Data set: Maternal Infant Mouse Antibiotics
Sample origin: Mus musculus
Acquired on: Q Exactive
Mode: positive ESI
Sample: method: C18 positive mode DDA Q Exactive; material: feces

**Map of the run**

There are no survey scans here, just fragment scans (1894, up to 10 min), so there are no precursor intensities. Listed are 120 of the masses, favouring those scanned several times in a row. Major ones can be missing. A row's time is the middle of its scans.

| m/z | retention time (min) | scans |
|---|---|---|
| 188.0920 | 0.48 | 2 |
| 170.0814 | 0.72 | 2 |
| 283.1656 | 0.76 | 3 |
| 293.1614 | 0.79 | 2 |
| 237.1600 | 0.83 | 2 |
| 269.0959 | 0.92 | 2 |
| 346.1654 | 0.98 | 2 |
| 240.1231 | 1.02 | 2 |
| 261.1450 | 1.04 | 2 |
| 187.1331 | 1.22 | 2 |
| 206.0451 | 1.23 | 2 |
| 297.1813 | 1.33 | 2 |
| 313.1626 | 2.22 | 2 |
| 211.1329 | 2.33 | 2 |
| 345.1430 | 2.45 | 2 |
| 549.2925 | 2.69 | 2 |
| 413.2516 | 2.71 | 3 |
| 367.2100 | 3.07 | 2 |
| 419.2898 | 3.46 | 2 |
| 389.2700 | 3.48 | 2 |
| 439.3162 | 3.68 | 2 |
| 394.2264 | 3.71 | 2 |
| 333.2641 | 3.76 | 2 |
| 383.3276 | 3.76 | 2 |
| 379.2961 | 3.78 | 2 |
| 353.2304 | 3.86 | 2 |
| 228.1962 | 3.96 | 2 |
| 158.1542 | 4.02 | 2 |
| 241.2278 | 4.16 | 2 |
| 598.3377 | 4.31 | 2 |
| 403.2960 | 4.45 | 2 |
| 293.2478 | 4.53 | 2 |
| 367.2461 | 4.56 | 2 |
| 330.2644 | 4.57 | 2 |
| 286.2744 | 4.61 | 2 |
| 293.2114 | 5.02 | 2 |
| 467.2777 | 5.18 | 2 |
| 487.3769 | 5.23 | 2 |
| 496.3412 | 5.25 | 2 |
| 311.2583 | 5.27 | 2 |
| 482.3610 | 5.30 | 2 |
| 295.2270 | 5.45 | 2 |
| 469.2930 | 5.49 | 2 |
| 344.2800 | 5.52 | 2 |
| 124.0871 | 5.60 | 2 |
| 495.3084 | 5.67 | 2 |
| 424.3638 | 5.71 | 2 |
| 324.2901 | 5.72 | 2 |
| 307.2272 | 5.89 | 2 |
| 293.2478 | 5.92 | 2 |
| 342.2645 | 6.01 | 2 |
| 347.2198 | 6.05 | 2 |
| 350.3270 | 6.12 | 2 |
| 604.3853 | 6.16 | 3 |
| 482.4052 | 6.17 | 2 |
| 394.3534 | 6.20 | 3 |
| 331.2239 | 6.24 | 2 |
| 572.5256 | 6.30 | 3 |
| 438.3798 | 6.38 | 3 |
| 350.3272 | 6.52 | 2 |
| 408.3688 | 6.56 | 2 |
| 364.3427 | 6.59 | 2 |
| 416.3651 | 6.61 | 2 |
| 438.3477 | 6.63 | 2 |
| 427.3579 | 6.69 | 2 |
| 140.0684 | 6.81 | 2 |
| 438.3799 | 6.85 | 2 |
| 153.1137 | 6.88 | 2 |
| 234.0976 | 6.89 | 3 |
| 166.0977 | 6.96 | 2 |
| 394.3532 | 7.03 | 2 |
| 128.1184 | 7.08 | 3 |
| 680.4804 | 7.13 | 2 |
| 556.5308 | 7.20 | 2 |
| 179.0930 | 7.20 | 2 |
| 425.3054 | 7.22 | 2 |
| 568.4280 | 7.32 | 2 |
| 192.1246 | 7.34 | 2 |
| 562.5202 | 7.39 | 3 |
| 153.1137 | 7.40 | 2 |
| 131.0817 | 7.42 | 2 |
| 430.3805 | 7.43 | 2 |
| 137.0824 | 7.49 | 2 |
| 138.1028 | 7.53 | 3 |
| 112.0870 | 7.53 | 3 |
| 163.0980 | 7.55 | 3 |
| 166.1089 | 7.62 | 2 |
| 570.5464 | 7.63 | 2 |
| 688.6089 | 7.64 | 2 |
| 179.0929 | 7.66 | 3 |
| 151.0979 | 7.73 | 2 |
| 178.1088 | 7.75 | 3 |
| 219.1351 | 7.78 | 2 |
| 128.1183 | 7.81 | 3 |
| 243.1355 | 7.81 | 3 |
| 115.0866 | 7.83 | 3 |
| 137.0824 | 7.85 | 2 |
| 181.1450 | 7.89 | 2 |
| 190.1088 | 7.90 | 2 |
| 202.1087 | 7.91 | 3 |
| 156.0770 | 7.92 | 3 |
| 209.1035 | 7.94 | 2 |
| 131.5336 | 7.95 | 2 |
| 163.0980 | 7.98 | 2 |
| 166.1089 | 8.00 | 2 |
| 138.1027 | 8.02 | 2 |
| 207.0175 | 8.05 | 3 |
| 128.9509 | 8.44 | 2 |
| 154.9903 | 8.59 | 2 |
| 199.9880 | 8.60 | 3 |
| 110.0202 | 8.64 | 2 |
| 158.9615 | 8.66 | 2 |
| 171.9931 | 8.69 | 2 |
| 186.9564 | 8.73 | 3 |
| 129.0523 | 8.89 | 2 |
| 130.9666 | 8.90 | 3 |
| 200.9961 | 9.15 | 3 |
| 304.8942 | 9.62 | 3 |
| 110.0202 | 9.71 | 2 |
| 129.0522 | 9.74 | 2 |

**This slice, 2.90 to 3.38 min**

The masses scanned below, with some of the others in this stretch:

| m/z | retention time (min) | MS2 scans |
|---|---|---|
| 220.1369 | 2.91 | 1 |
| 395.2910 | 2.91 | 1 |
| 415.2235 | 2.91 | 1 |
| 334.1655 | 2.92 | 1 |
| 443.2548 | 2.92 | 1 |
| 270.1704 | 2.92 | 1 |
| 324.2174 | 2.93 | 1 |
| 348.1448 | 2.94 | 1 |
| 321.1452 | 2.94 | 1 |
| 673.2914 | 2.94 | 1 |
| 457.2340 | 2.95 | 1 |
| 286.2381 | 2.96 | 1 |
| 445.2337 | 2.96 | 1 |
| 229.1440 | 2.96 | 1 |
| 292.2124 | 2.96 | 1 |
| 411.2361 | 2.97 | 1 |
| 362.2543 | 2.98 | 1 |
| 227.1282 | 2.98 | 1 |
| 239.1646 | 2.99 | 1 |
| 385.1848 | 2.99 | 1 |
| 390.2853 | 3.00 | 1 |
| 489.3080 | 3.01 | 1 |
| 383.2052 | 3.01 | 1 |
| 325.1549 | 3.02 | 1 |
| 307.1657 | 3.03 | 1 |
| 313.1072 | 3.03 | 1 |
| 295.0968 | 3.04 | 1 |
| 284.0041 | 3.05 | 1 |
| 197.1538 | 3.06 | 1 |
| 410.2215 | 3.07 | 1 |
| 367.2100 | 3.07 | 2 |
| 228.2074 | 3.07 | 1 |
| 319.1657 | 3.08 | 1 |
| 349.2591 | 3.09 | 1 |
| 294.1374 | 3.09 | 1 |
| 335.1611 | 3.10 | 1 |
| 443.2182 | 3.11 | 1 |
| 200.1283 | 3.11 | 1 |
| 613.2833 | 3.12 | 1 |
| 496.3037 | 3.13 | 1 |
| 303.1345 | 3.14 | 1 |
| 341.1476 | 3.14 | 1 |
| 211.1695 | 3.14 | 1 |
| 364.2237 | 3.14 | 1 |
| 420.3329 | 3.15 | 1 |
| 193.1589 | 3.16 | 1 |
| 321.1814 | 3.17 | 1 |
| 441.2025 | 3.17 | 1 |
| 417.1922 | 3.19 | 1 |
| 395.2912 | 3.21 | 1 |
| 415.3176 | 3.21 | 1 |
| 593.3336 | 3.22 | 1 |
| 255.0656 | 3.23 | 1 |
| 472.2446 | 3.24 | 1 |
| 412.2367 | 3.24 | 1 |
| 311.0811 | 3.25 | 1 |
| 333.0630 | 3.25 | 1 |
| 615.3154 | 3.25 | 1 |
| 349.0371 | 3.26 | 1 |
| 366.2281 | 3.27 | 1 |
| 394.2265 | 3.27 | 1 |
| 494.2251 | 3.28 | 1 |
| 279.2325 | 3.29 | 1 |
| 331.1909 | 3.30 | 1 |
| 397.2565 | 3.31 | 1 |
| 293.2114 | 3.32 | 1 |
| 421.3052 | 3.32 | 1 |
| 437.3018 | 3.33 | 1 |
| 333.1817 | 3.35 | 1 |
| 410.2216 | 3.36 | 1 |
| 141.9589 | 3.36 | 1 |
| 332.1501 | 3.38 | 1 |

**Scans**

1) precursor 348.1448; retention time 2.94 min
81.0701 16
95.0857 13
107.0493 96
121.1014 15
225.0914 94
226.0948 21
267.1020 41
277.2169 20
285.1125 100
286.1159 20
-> Ion C18H22NO6+, likely [M+NH4]+ of C18H18O6; structure open.
Assigned peaks: m/z 81.0701 C6H9+; m/z 95.0857 C7H11+; m/z 107.0493 C7H7O+; m/z 121.1014 C9H13+; m/z 225.0914 C15H13O2+ (C3H9NO4 lost); m/z 267.1020 C17H15O3+; m/z 285.1125 C17H17O4+ (CH5NO2 lost)

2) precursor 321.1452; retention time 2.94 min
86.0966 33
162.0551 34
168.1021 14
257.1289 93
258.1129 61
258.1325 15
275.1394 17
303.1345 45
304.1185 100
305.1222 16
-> Ion formula C16H21N2O5+; adduct and structure open.
Assigned peaks: m/z 86.0966 C5H12N+; m/z 162.0551 C9H8NO2+ (C7H13NO3 lost); m/z 168.1021 C9H14NO2+ (C7H7NO3 lost); m/z 257.1289 C15H17N2O2+ (CH2O2 + H2O lost); m/z 258.1129 C15H16NO3+ (CH5NO2 lost); m/z 275.1394 C15H19N2O3+ (CH2O2 lost); m/z 303.1345 C16H19N2O4+ (H2O lost); m/z 304.1185 C16H18NO5+ (NH3 lost)

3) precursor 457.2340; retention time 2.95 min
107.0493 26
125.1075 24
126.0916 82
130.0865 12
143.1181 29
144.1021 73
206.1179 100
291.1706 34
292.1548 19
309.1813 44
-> Tentative composition C25H33N2O6+.
Assigned peaks: m/z 107.0493 C7H7O+; m/z 125.1075 C7H13N2+; m/z 126.0916 C7H12NO+; m/z 130.0865 C6H12NO2+; m/z 143.1181 C7H15N2O+; m/z 144.1021 C7H14NO2+; m/z 206.1179 C12H16NO2+; m/z 291.1706 C16H23N2O3+ (C9H10O3 lost); m/z 292.1548 C16H22NO4+ (C9H11NO2 lost); m/z 309.1813 C16H25N2O4+ (C9H8O2 lost)
Candidates for C25H32N2O6 [M+H]+, with the chance of each: 0.12 O=C(O)CCCN(CCCNC(=O)CCc1ccc(O)cc1)C(=O)CCc1ccc(O)cc1 (in silico); 0.88 something else

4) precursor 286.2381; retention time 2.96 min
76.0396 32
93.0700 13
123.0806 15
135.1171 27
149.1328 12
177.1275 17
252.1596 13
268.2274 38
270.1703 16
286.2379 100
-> Ion formula C16H32NO3+; adduct and structure open.
Assigned peaks: m/z 76.0396 C2H6NO2+; m/z 93.0700 C7H9+; m/z 123.0806 C8H11O+; m/z 135.1171 C10H15+; m/z 149.1328 C11H17+; m/z 268.2274 C16H30NO2+ (H2O lost); m/z 286.2379 C16H32NO3+ precursor

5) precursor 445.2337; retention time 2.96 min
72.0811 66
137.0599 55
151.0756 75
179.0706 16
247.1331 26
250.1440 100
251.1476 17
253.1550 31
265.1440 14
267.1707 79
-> Tentatively JBIR-94, COc1cc(CCC(=O)NCCCCNC(=O)CCc2ccc(O)c(OC)c2)ccc1O or a related isomer (C24H32N2O6, [M+H]+).
Assigned peaks: m/z 72.0811 C4H10N+; m/z 137.0599 C8H9O2+; m/z 151.0756 C9H11O2+; m/z 179.0706 C10H11O3+; m/z 247.1331 C15H19O3+ (C9H14N2O3 lost); m/z 250.1440 C14H20NO3+ (C10H13NO3 lost); m/z 253.1550 C13H21N2O3+ (C11H12O3 lost); m/z 265.1440 C15H21O4+ (C9H12N2O2 lost); m/z 267.1707 C14H23N2O3+ (C10H10O3 lost)
Candidates for C24H32N2O6 [M+H]+, with the chance of each: 0.21 JBIR-94, COc1cc(CCC(=O)NCCCCNC(=O)CCc2ccc(O)c(OC)c2)ccc1O; 0.04 COc1ccc(CCC(=O)NCCCCNC(=O)CCc2ccc(OC)c(O)c2)cc1O (in silico); 0.75 something else

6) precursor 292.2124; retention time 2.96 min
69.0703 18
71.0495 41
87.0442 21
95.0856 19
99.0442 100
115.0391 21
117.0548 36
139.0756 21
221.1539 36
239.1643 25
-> A weak lead: FA 14:1;O3, C14H26O5, [M+NH4]+.
Assigned peaks: m/z 69.0703 C5H9+; m/z 71.0495 C4H7O+; m/z 87.0442 C4H7O2+; m/z 95.0856 C7H11+; m/z 99.0442 C5H7O2+; m/z 115.0391 C5H7O3+; m/z 117.0548 C5H9O3+ (C9H21NO2 lost); m/z 139.0756 C8H11O2+; m/z 221.1539 C14H21O2+; m/z 239.1643 C14H23O3+ (2 H2O + NH3 lost)

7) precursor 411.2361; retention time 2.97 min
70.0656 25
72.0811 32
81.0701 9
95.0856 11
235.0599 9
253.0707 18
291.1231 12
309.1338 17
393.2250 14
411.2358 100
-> Precursor loses H2O to 393.2250. Low-mass fragments fit 95.0856 C7H11+, 81.0701 C6H9+, 72.0811 C4H10N+, 70.0656 C4H8N+. Commonly read as 70.0656 (proline immonium), though other structures fit. No formula scored well. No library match.

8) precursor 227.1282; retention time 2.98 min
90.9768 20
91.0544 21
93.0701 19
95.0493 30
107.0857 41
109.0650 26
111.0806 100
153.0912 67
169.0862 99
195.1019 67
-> Ion formula C12H19O4+; adduct and structure open.
Assigned peaks: m/z 91.0544 C7H7+ (C5H12O4 lost); m/z 93.0701 C7H9+ (C5H10O4 lost); m/z 95.0493 C6H7O+ (C6H12O3 lost); m/z 107.0857 C8H11+ (C4H8O4 lost); m/z 109.0650 C7H9O+ (C5H10O3 lost); m/z 111.0806 C7H11O+ (C5H8O3 lost); m/z 153.0912 C9H13O2+ (C3H6O2 lost); m/z 169.0862 C9H13O3+ (C3H6O lost); m/z 195.1019 C11H15O3+ (CH4O lost)

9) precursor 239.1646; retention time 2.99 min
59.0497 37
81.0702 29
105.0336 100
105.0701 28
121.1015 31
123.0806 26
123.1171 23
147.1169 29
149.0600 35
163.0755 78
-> Comes out with scan 6, and together they fit one molecule, C14H26O5, as [M+NH4]+ there and [M+H-2H2O]+ here. The ion is then C14H23O3+.
Assigned peaks: m/z 59.0497 C3H7O+ (C11H16O2 lost); m/z 81.0702 C6H9+ (C8H14O3 lost); m/z 105.0336 C7H5O+; m/z 105.0701 C8H9+ (C6H14O3 lost); m/z 121.1015 C9H13+ (C5H10O3 lost); m/z 123.0806 C8H11O+ (C6H12O2 lost); m/z 123.1171 C9H15+ (C5H8O3 lost); m/z 147.1169 C11H15+ (C3H8O3 lost)

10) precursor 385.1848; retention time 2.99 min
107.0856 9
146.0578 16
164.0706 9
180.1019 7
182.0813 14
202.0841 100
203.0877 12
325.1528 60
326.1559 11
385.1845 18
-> Low-mass fragments fit 107.0856 C8H11+. No formula scored well. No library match.

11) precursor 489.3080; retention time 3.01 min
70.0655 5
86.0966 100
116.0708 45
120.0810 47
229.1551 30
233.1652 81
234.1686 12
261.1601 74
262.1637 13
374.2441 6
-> Ion C26H41N4O5+, likely [M+H]+ of C26H40N4O5; structure open. Likely class: Polypeptides.
Assigned peaks: m/z 70.0655 C4H8N+; m/z 86.0966 C5H12N+; m/z 116.0708 C5H10NO2+; m/z 120.0810 C8H10N+; m/z 229.1551 C11H21N2O3+; m/z 233.1652 C14H21N2O+; m/z 261.1601 C15H21N2O2+; m/z 374.2441 C21H32N3O3+ (C5H9NO2 lost)
Candidates for C26H40N4O5 [M+H]+, with the chance of each: 0.09 CCC(C)C(N)C(=O)NC(Cc1ccccc1)C(=O)NC(C(=O)N1CCCC1C(=O)O)C(C)CC (in silico); 0.03 CCC(C)C(N)C(=O)NC(Cc1ccccc1)C(=O)NC(CC(C)C)C(=O)N1CCCC1C(=O)O (in silico); 0.03 CCC(C)C(NC(=O)C(Cc1ccccc1)NC(=O)C(N)CC(C)C)C(=O)N1CCCC1C(=O)O (in silico); 0.85 something else

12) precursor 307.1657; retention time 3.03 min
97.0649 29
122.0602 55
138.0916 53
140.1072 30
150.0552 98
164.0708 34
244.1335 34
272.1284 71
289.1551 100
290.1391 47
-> Ion formula C16H23N2O4+; adduct and structure open.
Assigned peaks: m/z 97.0649 C6H9O+; m/z 122.0602 C7H8NO+ (C9H15NO3 lost); m/z 138.0916 C8H12NO+ (C8H11NO3 lost); m/z 140.1072 C8H14NO+ (C8H9NO3 lost); m/z 150.0552 C8H8NO2+ (C8H15NO2 lost); m/z 164.0708 C9H10NO2+ (C7H13NO2 lost); m/z 244.1335 C15H18NO2+ (CH5NO2 lost); m/z 272.1284 C16H18NO3+ (H2O + NH3 lost); m/z 289.1551 C16H21N2O3+ (H2O lost); m/z 290.1391 C16H20NO4+ (NH3 lost)

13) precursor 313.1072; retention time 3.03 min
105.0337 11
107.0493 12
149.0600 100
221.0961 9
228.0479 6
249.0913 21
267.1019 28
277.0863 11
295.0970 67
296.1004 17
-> Ion formula C18H17O5+; adduct and structure open.
Assigned peaks: m/z 105.0337 C7H5O+; m/z 107.0493 C7H7O+; m/z 149.0600 C9H9O2+ (C9H8O3 lost); m/z 221.0961 C16H13O+ (C2H4O4 lost); m/z 249.0913 C17H13O2+ (CH2O2 + H2O lost); m/z 267.1019 C17H15O3+ (CH2O2 lost); m/z 277.0863 C18H13O3+ (2 H2O lost); m/z 295.0970 C18H15O4+ (H2O lost)

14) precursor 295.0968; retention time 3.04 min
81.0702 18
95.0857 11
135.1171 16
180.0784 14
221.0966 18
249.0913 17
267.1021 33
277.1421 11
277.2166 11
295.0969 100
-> The ion is best explained as C18H15O4+.
Assigned peaks: m/z 81.0702 C6H9+; m/z 221.0966 C16H13O+ (C2H2O3 lost); m/z 249.0913 C17H13O2+ (CH2O2 lost); m/z 267.1021 C17H15O3+ (CO lost); m/z 295.0969 C18H15O4+ precursor

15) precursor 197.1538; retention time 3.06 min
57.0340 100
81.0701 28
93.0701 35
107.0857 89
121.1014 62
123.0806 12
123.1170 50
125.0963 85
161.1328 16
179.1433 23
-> Ion formula C12H21O2+; adduct and structure open.
Assigned peaks: m/z 57.0340 C3H5O+ (C9H16O lost); m/z 81.0701 C6H9+ (C6H12O2 lost); m/z 93.0701 C7H9+ (C5H12O2 lost); m/z 107.0857 C8H11+ (C4H10O2 lost); m/z 121.1014 C9H13+ (C3H8O2 lost); m/z 123.0806 C8H11O+ (C4H10O lost); m/z 123.1170 C9H15+ (C3H6O2 lost); m/z 125.0963 C8H13O+ (C4H8O lost); m/z 161.1328 C12H17+ (2 H2O lost); m/z 179.1433 C12H19O+ (H2O lost)

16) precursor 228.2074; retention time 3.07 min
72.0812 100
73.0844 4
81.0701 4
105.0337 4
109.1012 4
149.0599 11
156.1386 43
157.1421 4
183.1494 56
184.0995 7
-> Tentative composition C12H26N3O+. A better scan would help confirm this.
Assigned peaks: m/z 72.0812 C4H10N+ (C8H16N2O lost); m/z 81.0701 C6H9+ (C6H17N3O lost); m/z 105.0337 C7H5O+; m/z 109.1012 C8H13+ (C4H13N3O lost); m/z 156.1386 C9H18NO+ (C3H8N2 lost); m/z 183.1494 C10H19N2O+ (C2H7N lost)

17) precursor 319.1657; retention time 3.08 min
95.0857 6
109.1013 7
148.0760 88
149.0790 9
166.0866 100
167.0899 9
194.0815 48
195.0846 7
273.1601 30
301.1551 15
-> Ion formula C17H23N2O4+; adduct and structure open.
Assigned peaks: m/z 95.0857 C7H11+; m/z 109.1013 C8H13+; m/z 148.0760 C9H10NO+ (C8H13NO3 lost); m/z 166.0866 C9H12NO2+ (C8H11NO2 lost); m/z 194.0815 C10H12NO3+ (C7H11NO lost); m/z 273.1601 C16H21N2O2+ (CH2O2 lost); m/z 301.1551 C17H21N2O3+ (H2O lost)

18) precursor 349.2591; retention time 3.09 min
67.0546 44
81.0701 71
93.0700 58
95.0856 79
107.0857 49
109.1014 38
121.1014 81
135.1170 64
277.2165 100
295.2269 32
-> Ion C18H37O6+, likely [M+H]+ of C18H36O6; structure open.
Assigned peaks: m/z 67.0546 C5H7+; m/z 81.0701 C6H9+; m/z 93.0700 C7H9+; m/z 95.0856 C7H11+; m/z 107.0857 C8H11+; m/z 109.1014 C8H13+; m/z 121.1014 C9H13+; m/z 135.1170 C10H15+; m/z 277.2165 C18H29O2+; m/z 295.2269 C18H31O3+ (3 H2O lost)
Candidates for C18H36O6 [M+H]+, with the chance of each: 0.19 9,10,12,13-Tetrahydroxyoctadecanoic acid, CCCCCC(O)C(O)CC(O)C(O)CCCCCCCC(=O)O; 0.05 O=C(O)CCCCCCCC(O)CCC(O)C(O)CCCCCO (in silico); 0.76 something else

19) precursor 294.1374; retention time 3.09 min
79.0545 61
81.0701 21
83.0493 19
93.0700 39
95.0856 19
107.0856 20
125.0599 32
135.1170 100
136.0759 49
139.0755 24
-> Formula candidates: C12H24NO5S+ 0.83. If right, neutral C12H23NO5S, [M+H]+. Assuming C12H24NO5S+: assigned ions: 139.0755 C8H11O2+, 136.0759 C8H10NO+, 135.1170 C10H15+, 125.0599 C7H9O2+, 107.0856 C8H11+, 95.0856 C7H11+, 93.0700 C7H9+, 83.0493 C5H7O+, 81.0701 C6H9+, 79.0545 C6H7+. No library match.

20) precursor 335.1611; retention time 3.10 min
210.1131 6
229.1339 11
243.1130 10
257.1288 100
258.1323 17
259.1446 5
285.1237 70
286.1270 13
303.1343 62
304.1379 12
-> Ion C17H23N2O5+, likely [M+H]+ of C17H22N2O5; structure open.
Assigned peaks: m/z 210.1131 C11H16NO3+ (C6H7NO2 lost); m/z 229.1339 C14H17N2O+ (C3H6O4 lost); m/z 243.1130 C14H15N2O2+ (C3H8O3 lost); m/z 257.1288 C15H17N2O2+ (C2H6O3 lost); m/z 259.1446 C15H19N2O2+ (C2H4O3 lost); m/z 285.1237 C16H17N2O3+; m/z 303.1343 C16H19N2O4+ (CH4O lost)

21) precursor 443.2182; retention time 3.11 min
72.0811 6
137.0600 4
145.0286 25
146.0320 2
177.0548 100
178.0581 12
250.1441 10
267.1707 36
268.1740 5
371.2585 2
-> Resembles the [M+H]+ spectrum of Diferuloyl putrescine (COc1cc(C=CC(=O)NCCCCNC(=O)C=Cc2ccc(O)c(OC)c2)ccc1O, m/z 441.2020); the precursor differs by +H2. (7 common, 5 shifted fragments) That gives C24H30N2O6 ([M+H]+). Probably two more hydrogens (a reduced form); the site is not known. The scaffold is a hypothesis.
Assigned peaks: m/z 145.0286 C9H5O2+; m/z 177.0548 C10H9O3+; m/z 250.1441 C14H20NO3+ (C10H11NO3 lost); m/z 267.1707 C14H23N2O3+ (C10H8O3 lost)

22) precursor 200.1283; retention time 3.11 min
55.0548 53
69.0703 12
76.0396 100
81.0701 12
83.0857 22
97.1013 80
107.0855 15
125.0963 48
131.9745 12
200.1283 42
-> Level 3: related to the [M+H-H2O]+ ion of 3-hydroxylauroyl glycine, CCCCCCCCCC(O)CC(=O)NCC(=O)O, with -C4H8 (-56.0626 Da). 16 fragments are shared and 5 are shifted. Ion formula C10H18NO3+. The link is tentative.
Assigned peaks: m/z 55.0548 C4H7+ (C6H11NO3 lost); m/z 69.0703 C5H9+ (C5H9NO3 lost); m/z 76.0396 C2H6NO2+ (C8H12O lost); m/z 81.0701 C6H9+ (C4H9NO3 lost); m/z 83.0857 C6H11+ (C4H7NO3 lost); m/z 97.1013 C7H13+ (C3H5NO3 lost); m/z 107.0855 C8H11+ (C2H7NO3 lost); m/z 125.0963 C8H13O+ (C2H5NO2 lost); m/z 200.1283 C10H18NO3+ precursor

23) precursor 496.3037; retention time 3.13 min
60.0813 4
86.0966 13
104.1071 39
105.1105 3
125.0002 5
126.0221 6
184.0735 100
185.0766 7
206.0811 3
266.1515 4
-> Ion C23H47NO8P+, likely [M+H]+ of C23H46NO8P; structure open. Likely class: Glycerophospholipids.
Assigned peaks: m/z 86.0966 C5H12N+; m/z 104.1071 C5H14NO+; m/z 125.0002 C2H6O4P+; m/z 184.0735 C5H15NO4P+; m/z 266.1515 C11H25NO4P+

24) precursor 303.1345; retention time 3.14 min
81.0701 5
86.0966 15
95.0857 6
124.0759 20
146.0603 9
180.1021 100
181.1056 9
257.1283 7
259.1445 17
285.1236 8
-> Ion formula C16H19N2O4+; adduct and structure open.
Assigned peaks: m/z 81.0701 C6H9+; m/z 86.0966 C5H12N+; m/z 95.0857 C7H11+; m/z 124.0759 C7H10NO+ (C9H9NO3 lost); m/z 146.0603 C9H8NO+ (C7H11NO3 lost); m/z 180.1021 C10H14NO2+ (C6H5NO2 lost); m/z 257.1283 C15H17N2O2+ (CH2O2 lost); m/z 259.1445 C15H19N2O2+ (CO2 lost); m/z 285.1236 C16H17N2O3+ (H2O lost)

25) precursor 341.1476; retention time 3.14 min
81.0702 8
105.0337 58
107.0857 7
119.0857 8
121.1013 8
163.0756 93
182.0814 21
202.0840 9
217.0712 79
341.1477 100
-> Ion C17H22N2NaO4+, likely [M+Na]+ of C17H22N2O4; structure open. This ion alone may not settle the call.
Assigned peaks: m/z 81.0702 C6H9+; m/z 105.0337 C7H5O+; m/z 107.0857 C8H11+; m/z 119.0857 C9H11+; m/z 121.1013 C9H13+; m/z 163.0756 C10H11O2+ (C7H11N2NaO2 lost); m/z 182.0814 C9H12NO3+ (C8H10NNaO lost); m/z 202.0840 C10H13NNaO2+ (C7H9NO2 lost); m/z 217.0712 C10H12NNaO3+•; m/z 341.1477 C17H22N2NaO4+ precursor

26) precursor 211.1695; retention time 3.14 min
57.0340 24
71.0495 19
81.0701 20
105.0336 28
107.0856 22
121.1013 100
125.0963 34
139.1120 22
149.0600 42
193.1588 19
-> Ion C13H23O2+, likely [M+H]+ of C13H22O2; structure open.
Assigned peaks: m/z 57.0340 C3H5O+ (C10H18O lost); m/z 71.0495 C4H7O+ (C9H16O lost); m/z 81.0701 C6H9+ (C7H14O2 lost); m/z 107.0856 C8H11+ (C5H12O2 lost); m/z 121.1013 C9H13+ (C4H10O2 lost); m/z 125.0963 C8H13O+ (C5H10O lost); m/z 139.1120 C9H15O+ (C4H8O lost); m/z 193.1588 C13H21O+ (H2O lost)

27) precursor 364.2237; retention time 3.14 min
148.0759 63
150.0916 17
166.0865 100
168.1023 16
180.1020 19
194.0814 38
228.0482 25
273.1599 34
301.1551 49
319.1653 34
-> Precursor loses C2H7N to 319.1653, C3H9NO2 to 273.1599. Formula candidates: C19H30N3O4+ 0.75. If right, neutral C19H29N3O4, [M+H]+. Assuming C19H30N3O4+: assigned product ions: 319.1653 C17H23N2O4+, 301.1551 C17H21N2O3+, 273.1599 C16H21N2O2+, 194.0814 C10H12NO3+, 180.1020 C10H14NO2+, 168.1023 C9H14NO2+, 166.0865 C9H12NO2+, 150.0916 C9H12NO+, 148.0759 C9H10NO+. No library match.

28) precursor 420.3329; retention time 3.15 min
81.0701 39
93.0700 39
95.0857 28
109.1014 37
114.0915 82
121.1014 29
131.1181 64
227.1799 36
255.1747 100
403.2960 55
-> Low-mass fragments fit 131.1181 C6H15N2O+, 121.1014 C9H13+, 114.0915 C6H12NO+, 109.1014 C8H13+, 95.0857 C7H11+, 93.0700 C7H9+, 81.0701 C6H9+. No formula scored well. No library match.

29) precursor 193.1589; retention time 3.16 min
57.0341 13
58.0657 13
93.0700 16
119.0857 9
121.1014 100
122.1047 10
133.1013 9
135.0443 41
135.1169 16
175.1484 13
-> Appears at about the same time as scan 26, and together they fit one molecule, C13H22O2, as [M+H]+ there and [M+H-H2O]+ here. The ion is then C13H21O+.
Assigned peaks: m/z 57.0341 C3H5O+ (C10H16 lost); m/z 93.0700 C7H9+ (C6H12O lost); m/z 119.0857 C9H11+ (C4H10O lost); m/z 121.1014 C9H13+ (C4H8O lost); m/z 133.1013 C10H13+ (C3H8O lost); m/z 135.1169 C10H15+ (C3H6O lost); m/z 175.1484 C13H19+ (H2O lost)
Candidates for C13H20O [M+H]+, with the chance of each: 0.25 1-(2,4-dimethylcyclohex-3-en-1-yl)pent-1-en-3-one, CCC(=O)C=CC1CCC(C)=CC1C; 0.06 1-(2,6,6-trimethylcyclohexa-1,3-dien-1-yl)butan-2-one, CCC(=O)CC1=C(C)C=CCC1(C)C; 0.69 something else

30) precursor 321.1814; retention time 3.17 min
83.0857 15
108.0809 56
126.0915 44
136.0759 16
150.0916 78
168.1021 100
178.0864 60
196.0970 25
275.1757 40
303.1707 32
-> Ion formula C17H25N2O4+; adduct and structure open.
Assigned peaks: m/z 83.0857 C6H11+; m/z 108.0809 C7H10N+; m/z 126.0915 C7H12NO+ (C10H13NO3 lost); m/z 136.0759 C8H10NO+ (C9H15NO3 lost); m/z 150.0916 C9H12NO+ (C8H13NO3 lost); m/z 168.1021 C9H14NO2+ (C8H11NO2 lost); m/z 178.0864 C10H12NO2+ (C7H13NO2 lost); m/z 196.0970 C10H14NO3+ (C7H11NO lost); m/z 275.1757 C16H23N2O2+ (CH2O2 lost); m/z 303.1707 C17H23N2O3+ (H2O lost)

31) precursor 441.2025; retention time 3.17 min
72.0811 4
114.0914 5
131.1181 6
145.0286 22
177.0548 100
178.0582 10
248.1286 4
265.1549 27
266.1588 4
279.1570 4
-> Formula C24H28N2O6, ion [M+H]+. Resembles Diferuloyl putrescine (COc1cc(C=CC(=O)NCCCCNC(=O)C=Cc2ccc(O)c(OC)c2)ccc1O) but not peak for peak; possibly an isomer.
Assigned peaks: m/z 145.0286 C9H5O2+; m/z 177.0548 C10H9O3+; m/z 248.1286 C14H18NO3+ (C10H11NO3 lost); m/z 265.1549 C14H21N2O3+ (C10H8O3 lost)

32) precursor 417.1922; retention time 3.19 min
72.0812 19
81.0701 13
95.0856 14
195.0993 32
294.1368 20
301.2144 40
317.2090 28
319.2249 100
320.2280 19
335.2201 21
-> Low-mass fragments fit 95.0856 C7H11+, 81.0701 C6H9+, 72.0812 C4H10N+. No formula scored well. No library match.

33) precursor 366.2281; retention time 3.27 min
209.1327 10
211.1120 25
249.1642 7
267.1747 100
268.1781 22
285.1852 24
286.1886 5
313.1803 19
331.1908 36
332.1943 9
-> Ion C20H32NO5+, likely [M+NH4]+ of C20H28O5; structure open. Likely class: Prenol lipids.
Assigned peaks: m/z 249.1642 C19H21+; m/z 267.1747 C19H23O+; m/z 285.1852 C19H25O2+; m/z 313.1803 C20H25O3+ (2 H2O + NH3 lost); m/z 331.1908 C20H27O4+ (H2O + NH3 lost)

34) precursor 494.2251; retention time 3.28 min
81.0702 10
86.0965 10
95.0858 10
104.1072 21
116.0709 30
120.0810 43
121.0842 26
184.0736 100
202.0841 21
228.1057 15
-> Low-mass fragments fit 120.0810 C8H10N+, 116.0709 C5H10NO2+, 104.1072 C5H14NO+, 95.0858 C7H11+, 86.0965 C5H12N+, 81.0702 C6H9+. Commonly read as 120.0810 (phenylalanine immonium), 104.1072 (choline), though other structures fit. No formula scored well. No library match.

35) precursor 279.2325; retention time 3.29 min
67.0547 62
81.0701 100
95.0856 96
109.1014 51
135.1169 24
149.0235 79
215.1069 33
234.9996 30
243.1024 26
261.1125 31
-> Ion formula C18H31O2+; adduct and structure open.
Assigned peaks: m/z 67.0547 C5H7+; m/z 81.0701 C6H9+ (C12H22O2 lost); m/z 95.0856 C7H11+ (C11H20O2 lost); m/z 109.1014 C8H13+ (C10H18O2 lost); m/z 135.1169 C10H15+ (C8H16O2 lost)

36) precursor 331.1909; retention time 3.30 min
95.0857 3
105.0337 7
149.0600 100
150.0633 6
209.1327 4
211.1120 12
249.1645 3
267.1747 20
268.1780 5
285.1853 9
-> Elutes with scan 33, and the two masses fit one molecule, C20H28O5, as [M+NH4]+ there and [M+H-H2O]+ here. So this ion is probably C20H27O4+.
Assigned peaks: m/z 105.0337 C7H5O+; m/z 149.0600 C9H9O2+ (C11H18O2 lost); m/z 211.1120 C15H15O+ (C5H12O3 lost); m/z 267.1747 C19H23O+ (CH2O2 + H2O lost); m/z 285.1853 C19H25O2+ (CH2O2 lost)

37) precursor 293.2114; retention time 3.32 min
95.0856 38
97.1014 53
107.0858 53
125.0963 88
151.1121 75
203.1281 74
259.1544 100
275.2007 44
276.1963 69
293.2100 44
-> Ion formula C18H29O3+; adduct and structure open.
Assigned peaks: m/z 95.0856 C7H11+ (C11H18O3 lost); m/z 97.1014 C7H13+ (C11H16O3 lost); m/z 107.0858 C8H11+ (C10H18O3 lost); m/z 125.0963 C8H13O+ (C10H16O2 lost); m/z 151.1121 C10H15O+ (C8H14O2 lost); m/z 275.2007 C18H27O2+ (H2O lost); m/z 293.2100 C18H29O3+ precursor

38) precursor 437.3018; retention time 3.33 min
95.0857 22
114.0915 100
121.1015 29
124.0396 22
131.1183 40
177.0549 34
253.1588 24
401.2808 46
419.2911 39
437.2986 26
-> Tentative composition C24H41N2O5+. This ion alone may not settle the call.
Assigned peaks: m/z 95.0857 C7H11+; m/z 114.0915 C6H12NO+; m/z 121.1015 C9H13+; m/z 124.0396 C6H6NO2+; m/z 131.1183 C6H15N2O+; m/z 177.0549 C10H9O3+; m/z 401.2808 C24H37N2O3+ (2 H2O lost); m/z 419.2911 C24H39N2O4+ (H2O lost); m/z 437.2986 C24H41N2O5+ precursor

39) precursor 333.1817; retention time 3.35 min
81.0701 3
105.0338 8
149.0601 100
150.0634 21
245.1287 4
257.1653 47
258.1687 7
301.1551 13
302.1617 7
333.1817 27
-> Tentative composition C18H25N2O4+.
Assigned peaks: m/z 105.0338 C7H5O+; m/z 149.0601 C9H9O2+ (C9H16N2O2 lost); m/z 257.1653 C16H21N2O+ (C2H4O3 lost); m/z 301.1551 C17H21N2O3+ (CH4O lost); m/z 333.1817 C18H25N2O4+ precursor

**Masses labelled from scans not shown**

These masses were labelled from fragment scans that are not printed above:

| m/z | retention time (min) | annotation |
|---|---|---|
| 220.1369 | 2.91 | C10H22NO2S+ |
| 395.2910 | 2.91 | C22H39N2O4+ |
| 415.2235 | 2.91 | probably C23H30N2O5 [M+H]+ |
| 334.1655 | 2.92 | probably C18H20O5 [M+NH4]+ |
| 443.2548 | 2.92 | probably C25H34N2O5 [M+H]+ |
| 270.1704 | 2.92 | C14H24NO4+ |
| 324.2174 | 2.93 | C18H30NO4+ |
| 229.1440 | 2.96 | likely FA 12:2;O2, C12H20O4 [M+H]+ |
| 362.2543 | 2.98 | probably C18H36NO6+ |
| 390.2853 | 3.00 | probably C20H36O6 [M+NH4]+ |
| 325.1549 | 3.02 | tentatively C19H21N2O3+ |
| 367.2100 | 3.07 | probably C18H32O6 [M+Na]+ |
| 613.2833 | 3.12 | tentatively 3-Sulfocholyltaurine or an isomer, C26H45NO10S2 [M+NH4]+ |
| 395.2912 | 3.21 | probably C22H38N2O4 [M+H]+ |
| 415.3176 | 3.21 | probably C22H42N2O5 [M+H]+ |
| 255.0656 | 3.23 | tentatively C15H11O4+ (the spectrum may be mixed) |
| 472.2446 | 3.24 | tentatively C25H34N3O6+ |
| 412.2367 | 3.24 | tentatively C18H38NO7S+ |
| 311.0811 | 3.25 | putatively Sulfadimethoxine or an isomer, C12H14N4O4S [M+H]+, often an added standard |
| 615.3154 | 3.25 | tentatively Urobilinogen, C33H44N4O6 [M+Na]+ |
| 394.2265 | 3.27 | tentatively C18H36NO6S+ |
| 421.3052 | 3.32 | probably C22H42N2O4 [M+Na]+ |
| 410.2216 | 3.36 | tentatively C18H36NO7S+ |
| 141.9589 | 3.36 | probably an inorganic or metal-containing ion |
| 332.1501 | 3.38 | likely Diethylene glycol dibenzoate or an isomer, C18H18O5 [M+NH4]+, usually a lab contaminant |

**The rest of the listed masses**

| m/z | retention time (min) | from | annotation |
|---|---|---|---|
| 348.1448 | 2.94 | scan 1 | probably C18H18O6 [M+NH4]+ |
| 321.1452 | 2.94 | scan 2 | C16H21N2O5+ |
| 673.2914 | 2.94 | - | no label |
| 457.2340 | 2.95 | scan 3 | tentatively C25H33N2O6+ |
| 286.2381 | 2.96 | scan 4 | C16H32NO3+ |
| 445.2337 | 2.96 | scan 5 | tentatively JBIR-94 or an isomer, C24H32N2O6 [M+H]+ |
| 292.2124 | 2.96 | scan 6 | tentatively FA 14:1;O3, C14H26O5 [M+NH4]+ |
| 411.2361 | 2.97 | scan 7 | no label |
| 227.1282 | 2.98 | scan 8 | C12H19O4+ |
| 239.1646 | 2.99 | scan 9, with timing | probably [M+H-2H2O]+ of the molecule that gives 292.2124 (tentatively FA 14:1;O3) |
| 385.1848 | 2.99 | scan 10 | no label |
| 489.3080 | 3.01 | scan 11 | probably C26H40N4O5 [M+H]+ |
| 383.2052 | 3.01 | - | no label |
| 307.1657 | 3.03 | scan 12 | C16H23N2O4+ |
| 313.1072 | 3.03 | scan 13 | C18H17O5+ |
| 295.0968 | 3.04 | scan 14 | C18H15O4+ |
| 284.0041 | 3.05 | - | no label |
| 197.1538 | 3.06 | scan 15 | C12H21O2+ |
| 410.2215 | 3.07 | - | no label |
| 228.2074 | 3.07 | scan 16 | tentatively C12H26N3O+ |
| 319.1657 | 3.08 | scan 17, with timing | probably [M+H]+ of the molecule that gives 341.1476 (C17H22N2O4) |
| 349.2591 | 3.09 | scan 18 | probably C18H36O6 [M+H]+ |
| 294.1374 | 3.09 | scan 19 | no label |
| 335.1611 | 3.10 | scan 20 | probably C17H22N2O5 [M+H]+ |
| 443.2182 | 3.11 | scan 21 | probably C24H30N2O6 [M+H]+ |
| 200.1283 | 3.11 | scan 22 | C10H18NO3+ |
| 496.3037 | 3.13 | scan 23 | probably C23H46NO8P [M+H]+ |
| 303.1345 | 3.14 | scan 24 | C16H19N2O4+ |
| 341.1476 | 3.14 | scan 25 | probably C17H22N2O4 [M+Na]+ |
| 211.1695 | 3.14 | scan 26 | probably C13H22O2 [M+H]+ |
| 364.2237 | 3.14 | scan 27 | no label |
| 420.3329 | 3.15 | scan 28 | no label |
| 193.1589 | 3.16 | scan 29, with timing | probably [M+H-H2O]+ of the molecule that gives 211.1695 (C13H22O2) |
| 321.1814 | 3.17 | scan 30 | C17H25N2O4+ |
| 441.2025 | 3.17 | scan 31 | tentatively Diferuloyl putrescine or an isomer, C24H28N2O6 [M+H]+ |
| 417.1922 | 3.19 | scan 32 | no label |
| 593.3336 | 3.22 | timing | probably [M+H]+ of the molecule that gives 615.3154 (tentatively Urobilinogen) |
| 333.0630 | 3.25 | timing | probably [M+Na]+ of the molecule that gives 311.0811 (putatively Sulfadimethoxine or an isomer), often an added standard |
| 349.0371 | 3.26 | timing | probably [M+K]+ of the molecule that gives 311.0811 (putatively Sulfadimethoxine or an isomer), often an added standard |
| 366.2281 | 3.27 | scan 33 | probably C20H28O5 [M+NH4]+ |
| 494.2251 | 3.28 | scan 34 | no label |
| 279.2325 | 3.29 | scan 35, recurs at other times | C18H31O2+ (perhaps background, or a peak's tail) |
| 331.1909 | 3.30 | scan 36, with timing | probably [M+H-H2O]+ of the molecule that gives 366.2281 (C20H28O5) |
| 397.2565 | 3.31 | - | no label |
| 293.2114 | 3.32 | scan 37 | C18H29O3+ |
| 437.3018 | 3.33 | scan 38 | tentatively C24H41N2O5+ |
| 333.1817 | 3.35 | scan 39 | tentatively C18H25N2O4+ |

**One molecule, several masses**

- At 2.96 min, 2 masses probably come from one molecule, tentatively FA 14:1;O3 (C14H26O5): 292.2124 [M+NH4]+ and 239.1646 [M+H-2H2O]+.
- At 3.14 min, 2 masses probably come from one molecule, C17H22N2O4: 341.1476 [M+Na]+ and 319.1657 [M+H]+.
- At 3.14 min, 2 masses probably come from one molecule, C13H22O2: 211.1695 [M+H]+ and 193.1589 [M+H-H2O]+.
- At 3.25 min, 3 masses probably come from one molecule, putatively Sulfadimethoxine or an isomer (C12H14N4O4S), often an added standard: 311.0811 [M+H]+, 333.0630 [M+Na]+ and 349.0371 [M+K]+.
- At 3.25 min, 2 masses probably come from one molecule, tentatively Urobilinogen (C33H44N4O6): 615.3154 [M+Na]+ and 593.3336 [M+H]+.
- At 3.27 min, 2 masses probably come from one molecule, C20H28O5: 366.2281 [M+NH4]+ and 331.1909 [M+H-H2O]+.